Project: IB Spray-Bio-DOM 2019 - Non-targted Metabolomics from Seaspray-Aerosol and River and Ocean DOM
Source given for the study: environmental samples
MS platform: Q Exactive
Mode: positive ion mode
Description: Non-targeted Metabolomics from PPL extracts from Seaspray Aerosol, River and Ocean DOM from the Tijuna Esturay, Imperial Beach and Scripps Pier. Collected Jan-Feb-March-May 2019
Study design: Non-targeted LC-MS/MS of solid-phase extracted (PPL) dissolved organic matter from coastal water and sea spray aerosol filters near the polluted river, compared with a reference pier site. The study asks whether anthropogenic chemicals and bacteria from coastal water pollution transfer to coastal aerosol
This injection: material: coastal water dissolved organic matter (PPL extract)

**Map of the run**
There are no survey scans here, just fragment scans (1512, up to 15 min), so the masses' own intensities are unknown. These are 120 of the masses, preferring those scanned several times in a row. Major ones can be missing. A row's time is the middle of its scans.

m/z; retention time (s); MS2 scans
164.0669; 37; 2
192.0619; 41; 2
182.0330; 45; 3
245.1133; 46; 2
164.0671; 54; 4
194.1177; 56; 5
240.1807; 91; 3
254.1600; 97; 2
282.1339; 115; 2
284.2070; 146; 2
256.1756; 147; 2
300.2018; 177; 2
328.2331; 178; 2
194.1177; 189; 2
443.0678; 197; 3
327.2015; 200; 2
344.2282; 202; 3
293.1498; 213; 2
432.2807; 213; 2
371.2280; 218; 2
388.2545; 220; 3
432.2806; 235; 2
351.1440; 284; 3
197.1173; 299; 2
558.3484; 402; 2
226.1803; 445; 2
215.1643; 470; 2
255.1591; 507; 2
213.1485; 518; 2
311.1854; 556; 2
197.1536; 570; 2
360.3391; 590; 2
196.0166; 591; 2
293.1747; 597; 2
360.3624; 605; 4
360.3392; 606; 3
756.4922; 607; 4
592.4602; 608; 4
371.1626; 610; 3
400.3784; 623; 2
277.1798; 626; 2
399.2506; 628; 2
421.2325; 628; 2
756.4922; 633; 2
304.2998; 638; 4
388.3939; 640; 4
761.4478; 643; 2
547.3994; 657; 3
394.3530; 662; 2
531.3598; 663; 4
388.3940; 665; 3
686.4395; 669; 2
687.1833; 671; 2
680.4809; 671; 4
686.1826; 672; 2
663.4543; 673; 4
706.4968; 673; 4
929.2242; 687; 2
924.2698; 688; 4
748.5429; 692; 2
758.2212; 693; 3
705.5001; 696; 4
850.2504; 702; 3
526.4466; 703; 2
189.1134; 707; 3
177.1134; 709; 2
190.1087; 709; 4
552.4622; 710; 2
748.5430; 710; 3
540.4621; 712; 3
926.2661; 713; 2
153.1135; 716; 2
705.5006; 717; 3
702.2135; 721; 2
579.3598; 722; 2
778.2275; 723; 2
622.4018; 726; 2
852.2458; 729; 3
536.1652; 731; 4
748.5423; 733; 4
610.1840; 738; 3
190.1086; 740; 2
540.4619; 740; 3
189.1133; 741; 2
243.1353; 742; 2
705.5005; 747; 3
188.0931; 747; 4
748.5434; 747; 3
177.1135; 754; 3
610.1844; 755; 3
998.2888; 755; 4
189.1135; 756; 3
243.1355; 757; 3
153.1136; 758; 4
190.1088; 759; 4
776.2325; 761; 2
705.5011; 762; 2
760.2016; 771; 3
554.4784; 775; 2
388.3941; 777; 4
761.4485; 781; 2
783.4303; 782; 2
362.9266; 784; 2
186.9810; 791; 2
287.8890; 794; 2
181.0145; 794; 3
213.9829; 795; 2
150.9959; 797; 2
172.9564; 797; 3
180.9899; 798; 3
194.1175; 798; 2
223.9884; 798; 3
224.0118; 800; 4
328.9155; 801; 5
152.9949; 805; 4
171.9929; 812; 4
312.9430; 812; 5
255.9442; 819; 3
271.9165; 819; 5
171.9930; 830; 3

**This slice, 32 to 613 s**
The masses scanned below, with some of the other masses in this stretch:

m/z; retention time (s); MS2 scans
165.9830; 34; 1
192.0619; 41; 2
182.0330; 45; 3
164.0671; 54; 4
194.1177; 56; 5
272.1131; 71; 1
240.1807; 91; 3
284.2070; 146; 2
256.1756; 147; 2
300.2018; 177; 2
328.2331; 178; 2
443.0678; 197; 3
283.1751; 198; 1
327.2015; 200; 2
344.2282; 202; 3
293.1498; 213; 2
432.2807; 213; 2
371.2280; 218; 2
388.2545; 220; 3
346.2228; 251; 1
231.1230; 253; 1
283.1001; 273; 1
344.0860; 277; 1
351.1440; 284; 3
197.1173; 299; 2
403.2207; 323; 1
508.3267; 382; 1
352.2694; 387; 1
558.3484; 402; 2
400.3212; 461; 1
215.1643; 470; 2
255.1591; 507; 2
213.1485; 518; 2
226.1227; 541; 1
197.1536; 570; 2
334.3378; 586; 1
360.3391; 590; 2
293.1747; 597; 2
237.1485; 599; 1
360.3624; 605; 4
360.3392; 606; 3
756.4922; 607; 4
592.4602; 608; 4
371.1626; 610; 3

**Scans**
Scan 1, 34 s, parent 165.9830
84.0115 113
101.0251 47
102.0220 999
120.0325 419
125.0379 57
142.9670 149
Reads as iron adduct ion (FeC5H6N2O+). This scan alone may not settle the call.

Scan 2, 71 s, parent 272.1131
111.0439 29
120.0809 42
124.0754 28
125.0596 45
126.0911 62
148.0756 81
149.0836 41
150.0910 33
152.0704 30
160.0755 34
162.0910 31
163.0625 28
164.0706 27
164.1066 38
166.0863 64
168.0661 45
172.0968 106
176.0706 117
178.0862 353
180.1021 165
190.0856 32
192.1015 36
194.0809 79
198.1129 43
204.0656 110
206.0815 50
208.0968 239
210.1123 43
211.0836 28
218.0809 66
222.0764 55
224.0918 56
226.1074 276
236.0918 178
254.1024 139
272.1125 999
C12H18NO6+; most likely C12H17NO6 as [M+H]+. No structure assigned.
Assigned peaks: 111.0439 = C6H7O2+; 120.0809 = C8H10N+; 124.0754 = C7H10NO+; 125.0596 = C7H9O2+; 126.0911 = C7H12NO+; 148.0756 = C9H10NO+; 149.0836 = C9H11NO+•; 150.0910 = C9H12NO+; 152.0704 = C8H10NO2+; 160.0755 = C10H10NO+; 162.0910 = C10H12NO+; 164.0706 = C9H10NO2+; 164.1066 = C10H14NO+; 166.0863 = C9H12NO2+; 168.0661 = C8H10NO3+; 172.0968 = C8H14NO3+; 176.0706 = C10H10NO2+; 178.0862 = C10H12NO2+ (loss of C2H6O4); 180.1021 = C10H14NO2+ (loss of C2H4O4); 190.0856 = C11H12NO2+; 192.1015 = C11H14NO2+ (loss of CH4O4); 194.0809 = C10H12NO3+ (loss of C2H6O3); 198.1129 = C10H16NO3+ (loss of C2H2O3); 204.0656 = C11H10NO3+; 206.0815 = C11H12NO3+; 208.0968 = C11H14NO3+ (loss of CH2O2 + H2O); 210.1123 = C11H16NO3+ (loss of CH2O3); 218.0809 = C12H12NO3+ (loss of 3 H2O); 222.0764 = C11H12NO4+; 224.0918 = C11H14NO4+ (loss of CH4O2); 226.1074 = C11H16NO4+ (loss of CH2O2); 236.0918 = C12H14NO4+ (loss of 2 H2O); 254.1024 = C12H16NO5+ (loss of H2O); 272.1125 = C12H18NO6+ precursor

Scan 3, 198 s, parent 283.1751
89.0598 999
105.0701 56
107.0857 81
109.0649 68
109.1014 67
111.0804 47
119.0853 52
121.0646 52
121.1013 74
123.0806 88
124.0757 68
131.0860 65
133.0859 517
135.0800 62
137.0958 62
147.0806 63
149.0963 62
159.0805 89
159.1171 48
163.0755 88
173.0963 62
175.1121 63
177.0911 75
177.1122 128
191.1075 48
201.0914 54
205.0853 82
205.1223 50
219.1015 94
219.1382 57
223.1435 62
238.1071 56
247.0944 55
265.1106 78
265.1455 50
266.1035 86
The ion is C12H27O7+. May be an in-source fragment.
Assigned peaks: 89.0598 = C4H9O2+; 105.0701 = C8H9+; 107.0857 = C8H11+; 109.0649 = C7H9O+; 109.1014 = C8H13+; 111.0804 = C7H11O+; 119.0853 = C9H11+; 121.0646 = C8H9O+; 121.1013 = C9H13+; 123.0806 = C8H11O+; 131.0860 = C10H11+; 133.0859 = C6H13O3+; 135.0800 = C9H11O+; 137.0958 = C9H13O+; 147.0806 = C10H11O+; 149.0963 = C10H13O+; 177.1122 = C8H17O4+

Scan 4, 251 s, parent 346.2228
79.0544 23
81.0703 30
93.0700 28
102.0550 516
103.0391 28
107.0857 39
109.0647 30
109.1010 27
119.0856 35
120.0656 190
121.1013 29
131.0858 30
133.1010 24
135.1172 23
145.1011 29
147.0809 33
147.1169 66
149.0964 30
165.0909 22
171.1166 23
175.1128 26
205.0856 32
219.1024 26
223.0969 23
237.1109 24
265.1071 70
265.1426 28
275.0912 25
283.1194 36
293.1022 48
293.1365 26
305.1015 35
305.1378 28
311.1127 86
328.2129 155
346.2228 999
C17H32NO6+; most likely C17H31NO6 as [M+H]+. No structure assigned.
Assigned peaks: 79.0544 = C6H7+; 81.0703 = C6H9+; 93.0700 = C7H9+; 102.0550 = C4H8NO2+; 103.0391 = C4H7O3+; 107.0857 = C8H11+; 109.0647 = C7H9O+; 109.1010 = C8H13+; 119.0856 = C9H11+; 120.0656 = C4H10NO3+; 121.1013 = C9H13+; 131.0858 = C10H11+; 133.1010 = C10H13+; 135.1172 = C10H15+; 145.1011 = C11H13+; 147.0809 = C10H11O+; 147.1169 = C11H15+; 149.0964 = C10H13O+; 165.0909 = C10H13O2+; 171.1166 = C13H15+; 175.1128 = C12H15O+; 328.2129 = C17H30NO5+ (loss of H2O); 346.2228 = C17H32NO6+ precursor

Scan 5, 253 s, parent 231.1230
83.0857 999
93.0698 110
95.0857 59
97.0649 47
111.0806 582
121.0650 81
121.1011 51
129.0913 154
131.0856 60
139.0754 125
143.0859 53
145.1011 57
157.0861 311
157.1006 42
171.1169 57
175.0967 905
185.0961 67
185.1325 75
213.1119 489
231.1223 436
The ion is C11H19O5+.
Possible structures for C11H18O5 [M+H]+ (probability): 8-(oxiran-2-ylmethoxy)-8-oxooctanoic acid, O=C(O)CCCCCCC(=O)OCC1CO1 24%; O=C1CCCCCCC(=O)OC(CO)CO1 (in silico) 3%; something else 73%
Assigned peaks: 83.0857 = C6H11+; 93.0698 = C7H9+; 95.0857 = C7H11+; 97.0649 = C6H9O+; 111.0806 = C7H11O+; 121.0650 = C8H9O+; 121.1011 = C9H13+; 129.0913 = C7H13O2+; 131.0856 = C10H11+; 139.0754 = C8H11O2+ (loss of C3H8O3); 157.0861 = C8H13O3+ (loss of C3H6O2); 175.0967 = C8H15O4+ (loss of C3H4O); 213.1119 = C11H17O4+ (loss of H2O); 231.1223 = C11H19O5+ precursor

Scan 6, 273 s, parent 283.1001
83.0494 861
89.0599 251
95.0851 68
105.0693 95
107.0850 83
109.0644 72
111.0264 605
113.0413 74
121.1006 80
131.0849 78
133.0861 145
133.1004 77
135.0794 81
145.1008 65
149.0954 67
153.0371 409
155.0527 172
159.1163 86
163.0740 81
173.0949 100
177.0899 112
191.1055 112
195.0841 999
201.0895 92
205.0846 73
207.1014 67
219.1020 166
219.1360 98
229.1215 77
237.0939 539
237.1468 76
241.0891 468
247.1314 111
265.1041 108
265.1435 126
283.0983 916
Precursor loses C2H2O to 241.0891, CH2O2 to 237.0939. Tentative formulas, best first: C14H19O4S+, score 0.84. Top candidate: [M+H]+ of C14H18O4S. If C14H19O4S+: peaks explained: 241.0891 C12H17O3S+, 237.0939 C13H17O2S+, 219.1020 C13H15O3+, 207.1014 C12H15O3+, 195.0841 C11H15OS+, 159.1163 C12H15+, 155.0527 C8H11OS+, 153.0371 C8H9OS+, 149.0954 C10H13O+, 145.1008 C11H13+, 133.1004 C10H13+, 131.0849 C10H11+, 121.1006 C9H13+, 113.0413 C6H9S+, 111.0264 C6H7S+, 109.0644 C7H9O+, 107.0850 C8H11+, 105.0693 C8H9+, 95.0851 C7H11+, 83.0494 C5H7O+.

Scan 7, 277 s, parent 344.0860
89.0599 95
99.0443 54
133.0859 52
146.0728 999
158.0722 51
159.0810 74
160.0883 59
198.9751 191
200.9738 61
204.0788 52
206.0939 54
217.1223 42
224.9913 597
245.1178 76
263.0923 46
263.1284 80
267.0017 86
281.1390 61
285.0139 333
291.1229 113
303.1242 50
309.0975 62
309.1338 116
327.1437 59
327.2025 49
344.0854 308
Tentative composition C15H23BrNO3+.
Assigned peaks: 99.0443 = C5H7O2+; 146.0728 = C10H10O+•; 159.0810 = C11H11O+; 198.9751 = C8H8BrO+; 217.1223 = C14H17O2+; 224.9913 = C10H10BrO+; 267.0017 = C12H12BrO2+; 344.0854 = C15H23BrNO3+ precursor

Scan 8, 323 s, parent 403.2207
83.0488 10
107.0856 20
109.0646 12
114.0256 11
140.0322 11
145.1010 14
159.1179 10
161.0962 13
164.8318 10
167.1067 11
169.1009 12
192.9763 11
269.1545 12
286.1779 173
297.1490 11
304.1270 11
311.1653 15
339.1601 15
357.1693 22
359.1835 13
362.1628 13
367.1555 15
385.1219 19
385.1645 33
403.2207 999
Small ions: 169.1009 C13H13+, 145.1010 C11H13+, 109.0646 C7H9O+, 107.0856 C8H11+, 83.0488 C5H7O+.

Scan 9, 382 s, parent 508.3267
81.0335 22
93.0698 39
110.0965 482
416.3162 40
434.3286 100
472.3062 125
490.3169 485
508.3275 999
C28H46NO7+; most likely C28H45NO7 as [M+H]+. No structure assigned.
Assigned peaks: 81.0335 = C5H5O+; 93.0698 = C7H9+; 110.0965 = C7H12N+; 416.3162 = C26H42NO3+ (loss of C2H4O4); 472.3062 = C28H42NO5+ (loss of 2 H2O); 490.3169 = C28H44NO6+ (loss of H2O); 508.3275 = C28H46NO7+ precursor

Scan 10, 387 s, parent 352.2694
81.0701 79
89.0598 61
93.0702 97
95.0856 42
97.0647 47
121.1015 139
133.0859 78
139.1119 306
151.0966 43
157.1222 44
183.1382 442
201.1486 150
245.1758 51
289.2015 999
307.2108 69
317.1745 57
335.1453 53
C17H38NO6+; most likely C17H34O6 as [M+NH4]+. No structure assigned.
Assigned peaks: 81.0701 = C6H9+; 89.0598 = C4H9O2+; 93.0702 = C7H9+; 95.0856 = C7H11+; 97.0647 = C6H9O+; 121.1015 = C9H13+; 133.0859 = C6H13O3+; 139.1119 = C9H15O+; 151.0966 = C6H15O4+; 157.1222 = C9H17O2+; 183.1382 = C11H19O2+; 289.2015 = C15H29O5+

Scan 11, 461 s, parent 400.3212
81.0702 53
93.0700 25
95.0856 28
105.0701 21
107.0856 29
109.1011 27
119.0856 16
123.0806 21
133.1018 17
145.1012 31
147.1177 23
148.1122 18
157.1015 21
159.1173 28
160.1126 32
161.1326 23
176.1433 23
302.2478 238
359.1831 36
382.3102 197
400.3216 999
The ion is C26H42NO2+.
Assigned peaks: 81.0702 = C6H9+; 93.0700 = C7H9+; 95.0856 = C7H11+; 105.0701 = C8H9+; 107.0856 = C8H11+; 109.1011 = C8H13+; 119.0856 = C9H11+; 123.0806 = C8H11O+; 133.1018 = C10H13+; 145.1012 = C11H13+; 147.1177 = C11H15+; 148.1122 = C10H14N+; 157.1015 = C12H13+; 159.1173 = C12H15+; 160.1126 = C11H14N+; 161.1326 = C12H17+; 176.1433 = C12H18N+; 302.2478 = C20H32NO+ (loss of C6H10O); 382.3102 = C26H40NO+ (loss of H2O); 400.3216 = C26H42NO2+ precursor

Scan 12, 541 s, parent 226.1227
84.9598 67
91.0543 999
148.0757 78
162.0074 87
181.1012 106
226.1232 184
The ion is C15H16NO+.
Assigned peaks: 91.0543 = C7H7+; 148.0757 = C9H10NO+ (loss of C6H6); 181.1012 = C14H13+ (loss of CH3NO); 226.1232 = C15H16NO+ precursor

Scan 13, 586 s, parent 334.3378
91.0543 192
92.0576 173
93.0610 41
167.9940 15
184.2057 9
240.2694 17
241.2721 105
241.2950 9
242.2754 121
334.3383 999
Tentative composition C23H42N+. The selected precursor is its M+2 isotope peak.

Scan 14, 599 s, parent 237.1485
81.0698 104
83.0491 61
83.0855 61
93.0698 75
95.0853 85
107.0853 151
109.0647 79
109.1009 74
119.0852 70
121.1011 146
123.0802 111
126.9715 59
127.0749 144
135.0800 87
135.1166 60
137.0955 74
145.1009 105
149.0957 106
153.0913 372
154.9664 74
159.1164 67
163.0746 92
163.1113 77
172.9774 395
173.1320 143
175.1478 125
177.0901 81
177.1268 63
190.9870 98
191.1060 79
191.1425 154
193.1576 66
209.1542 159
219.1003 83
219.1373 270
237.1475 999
The ion is C14H21O3+.
Assigned peaks: 81.0698 = C6H9+; 83.0491 = C5H7O+; 83.0855 = C6H11+; 93.0698 = C7H9+; 95.0853 = C7H11+; 107.0853 = C8H11+; 109.0647 = C7H9O+; 109.1009 = C8H13+; 119.0852 = C9H11+; 121.1011 = C9H13+; 123.0802 = C8H11O+; 127.0749 = C7H11O2+; 135.0800 = C9H11O+; 135.1166 = C10H15+; 137.0955 = C9H13O+; 145.1009 = C11H13+ (loss of C3H8O3); 149.0957 = C10H13O+ (loss of C4H8O2); 153.0913 = C9H13O2+ (loss of C5H8O); 159.1164 = C12H15+ (loss of C2H6O3); 163.0746 = C10H11O2+ (loss of C4H10O); 163.1113 = C11H15O+ (loss of C3H6O2); 173.1320 = C13H17+ (loss of CH2O2 + H2O); 175.1478 = C13H19+ (loss of CH2O3); 177.1268 = C12H17O+ (loss of C2H4O2); 191.1060 = C12H15O2+ (loss of C2H6O); 191.1425 = C13H19O+ (loss of CH2O2); 209.1542 = C13H21O2+ (loss of CO); 219.1373 = C14H19O2+ (loss of H2O); 237.1475 = C14H21O3+ precursor

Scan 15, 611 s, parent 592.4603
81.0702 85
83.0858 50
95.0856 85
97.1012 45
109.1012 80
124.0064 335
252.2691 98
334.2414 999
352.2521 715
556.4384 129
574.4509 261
C32H66NO6S+; most likely C32H65NO6S as [M+H]+. No structure assigned.
Possible structures for C32H65NO6S [M+H]+ (probability): CC(C)CCCCCCCCCCCC(O)C(CS(=O)(=O)O)NC(=O)C(O)CCCCCCCCCCC(C)C 21%; CCCCCCCCCCCCCCC(O)C(CS(=O)(=O)O)NC(=O)C(O)CCCCCCCCCCCCC 3%; something else 76%
Assigned peaks: 81.0702 = C6H9+; 83.0858 = C6H11+; 95.0856 = C7H11+; 97.1012 = C7H13+; 109.1012 = C8H13+; 124.0064 = C2H6NO3S+; 252.2691 = C17H34N+; 334.2414 = C17H36NO3S+; 352.2521 = C17H38NO4S+; 556.4384 = C32H62NO4S+ (loss of 2 H2O); 574.4509 = C32H64NO5S+ (loss of H2O)

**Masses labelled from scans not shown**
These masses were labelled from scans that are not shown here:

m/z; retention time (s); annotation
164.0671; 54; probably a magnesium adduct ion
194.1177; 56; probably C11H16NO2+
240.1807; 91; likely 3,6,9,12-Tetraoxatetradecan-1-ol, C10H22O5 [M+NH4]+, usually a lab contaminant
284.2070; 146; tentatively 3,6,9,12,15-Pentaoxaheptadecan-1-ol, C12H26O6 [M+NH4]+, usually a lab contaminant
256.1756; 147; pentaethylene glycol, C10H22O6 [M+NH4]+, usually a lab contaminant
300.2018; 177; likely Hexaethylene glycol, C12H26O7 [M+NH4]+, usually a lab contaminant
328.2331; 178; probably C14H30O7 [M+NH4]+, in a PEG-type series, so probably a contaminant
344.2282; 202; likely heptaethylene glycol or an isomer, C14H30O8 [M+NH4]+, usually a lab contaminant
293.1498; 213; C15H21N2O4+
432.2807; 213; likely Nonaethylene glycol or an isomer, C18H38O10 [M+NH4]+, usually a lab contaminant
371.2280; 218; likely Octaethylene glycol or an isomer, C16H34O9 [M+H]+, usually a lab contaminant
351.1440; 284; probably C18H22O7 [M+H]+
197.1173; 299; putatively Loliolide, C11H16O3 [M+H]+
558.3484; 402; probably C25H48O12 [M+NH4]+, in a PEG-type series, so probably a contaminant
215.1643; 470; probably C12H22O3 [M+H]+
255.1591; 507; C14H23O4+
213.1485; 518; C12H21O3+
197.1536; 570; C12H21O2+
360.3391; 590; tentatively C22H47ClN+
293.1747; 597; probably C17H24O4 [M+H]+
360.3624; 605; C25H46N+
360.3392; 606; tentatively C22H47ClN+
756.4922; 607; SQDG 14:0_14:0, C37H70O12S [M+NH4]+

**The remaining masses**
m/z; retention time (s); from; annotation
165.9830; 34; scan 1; probably an iron adduct ion
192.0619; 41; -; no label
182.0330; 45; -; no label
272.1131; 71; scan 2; probably C12H17NO6 [M+H]+
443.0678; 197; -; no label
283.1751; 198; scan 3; C12H27O7+, in a PEG-type series, so probably a contaminant
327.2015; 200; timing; probably [M+H]+ of the molecule that gives 344.2282 (likely heptaethylene glycol or an isomer), usually a lab contaminant
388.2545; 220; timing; probably [M+NH4]+ of the molecule that gives 371.2280 (likely Octaethylene glycol or an isomer), usually a lab contaminant
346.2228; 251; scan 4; probably C17H31NO6 [M+H]+
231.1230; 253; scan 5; C11H19O5+
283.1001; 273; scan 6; no label
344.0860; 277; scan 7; tentatively C15H23BrNO3+
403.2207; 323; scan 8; no label
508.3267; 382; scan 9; probably C28H45NO7 [M+H]+
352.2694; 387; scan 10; probably C17H34O6 [M+NH4]+
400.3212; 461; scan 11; C26H42NO2+
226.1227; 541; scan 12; C15H16NO+
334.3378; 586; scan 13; perhaps an isotope peak of C23H42N+
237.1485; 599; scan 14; C14H21O3+
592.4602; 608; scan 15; probably C32H65NO6S [M+H]+
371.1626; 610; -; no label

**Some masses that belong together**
- At 202 s, 2 masses probably come from one molecule, likely heptaethylene glycol or an isomer (C14H30O8), usually a lab contaminant: 344.2282 [M+NH4]+ and 327.2015 [M+H]+.
- At 218 s, 2 masses probably come from one molecule, likely Octaethylene glycol or an isomer (C16H34O9), usually a lab contaminant: 371.2280 [M+H]+ and 388.2545 [M+NH4]+.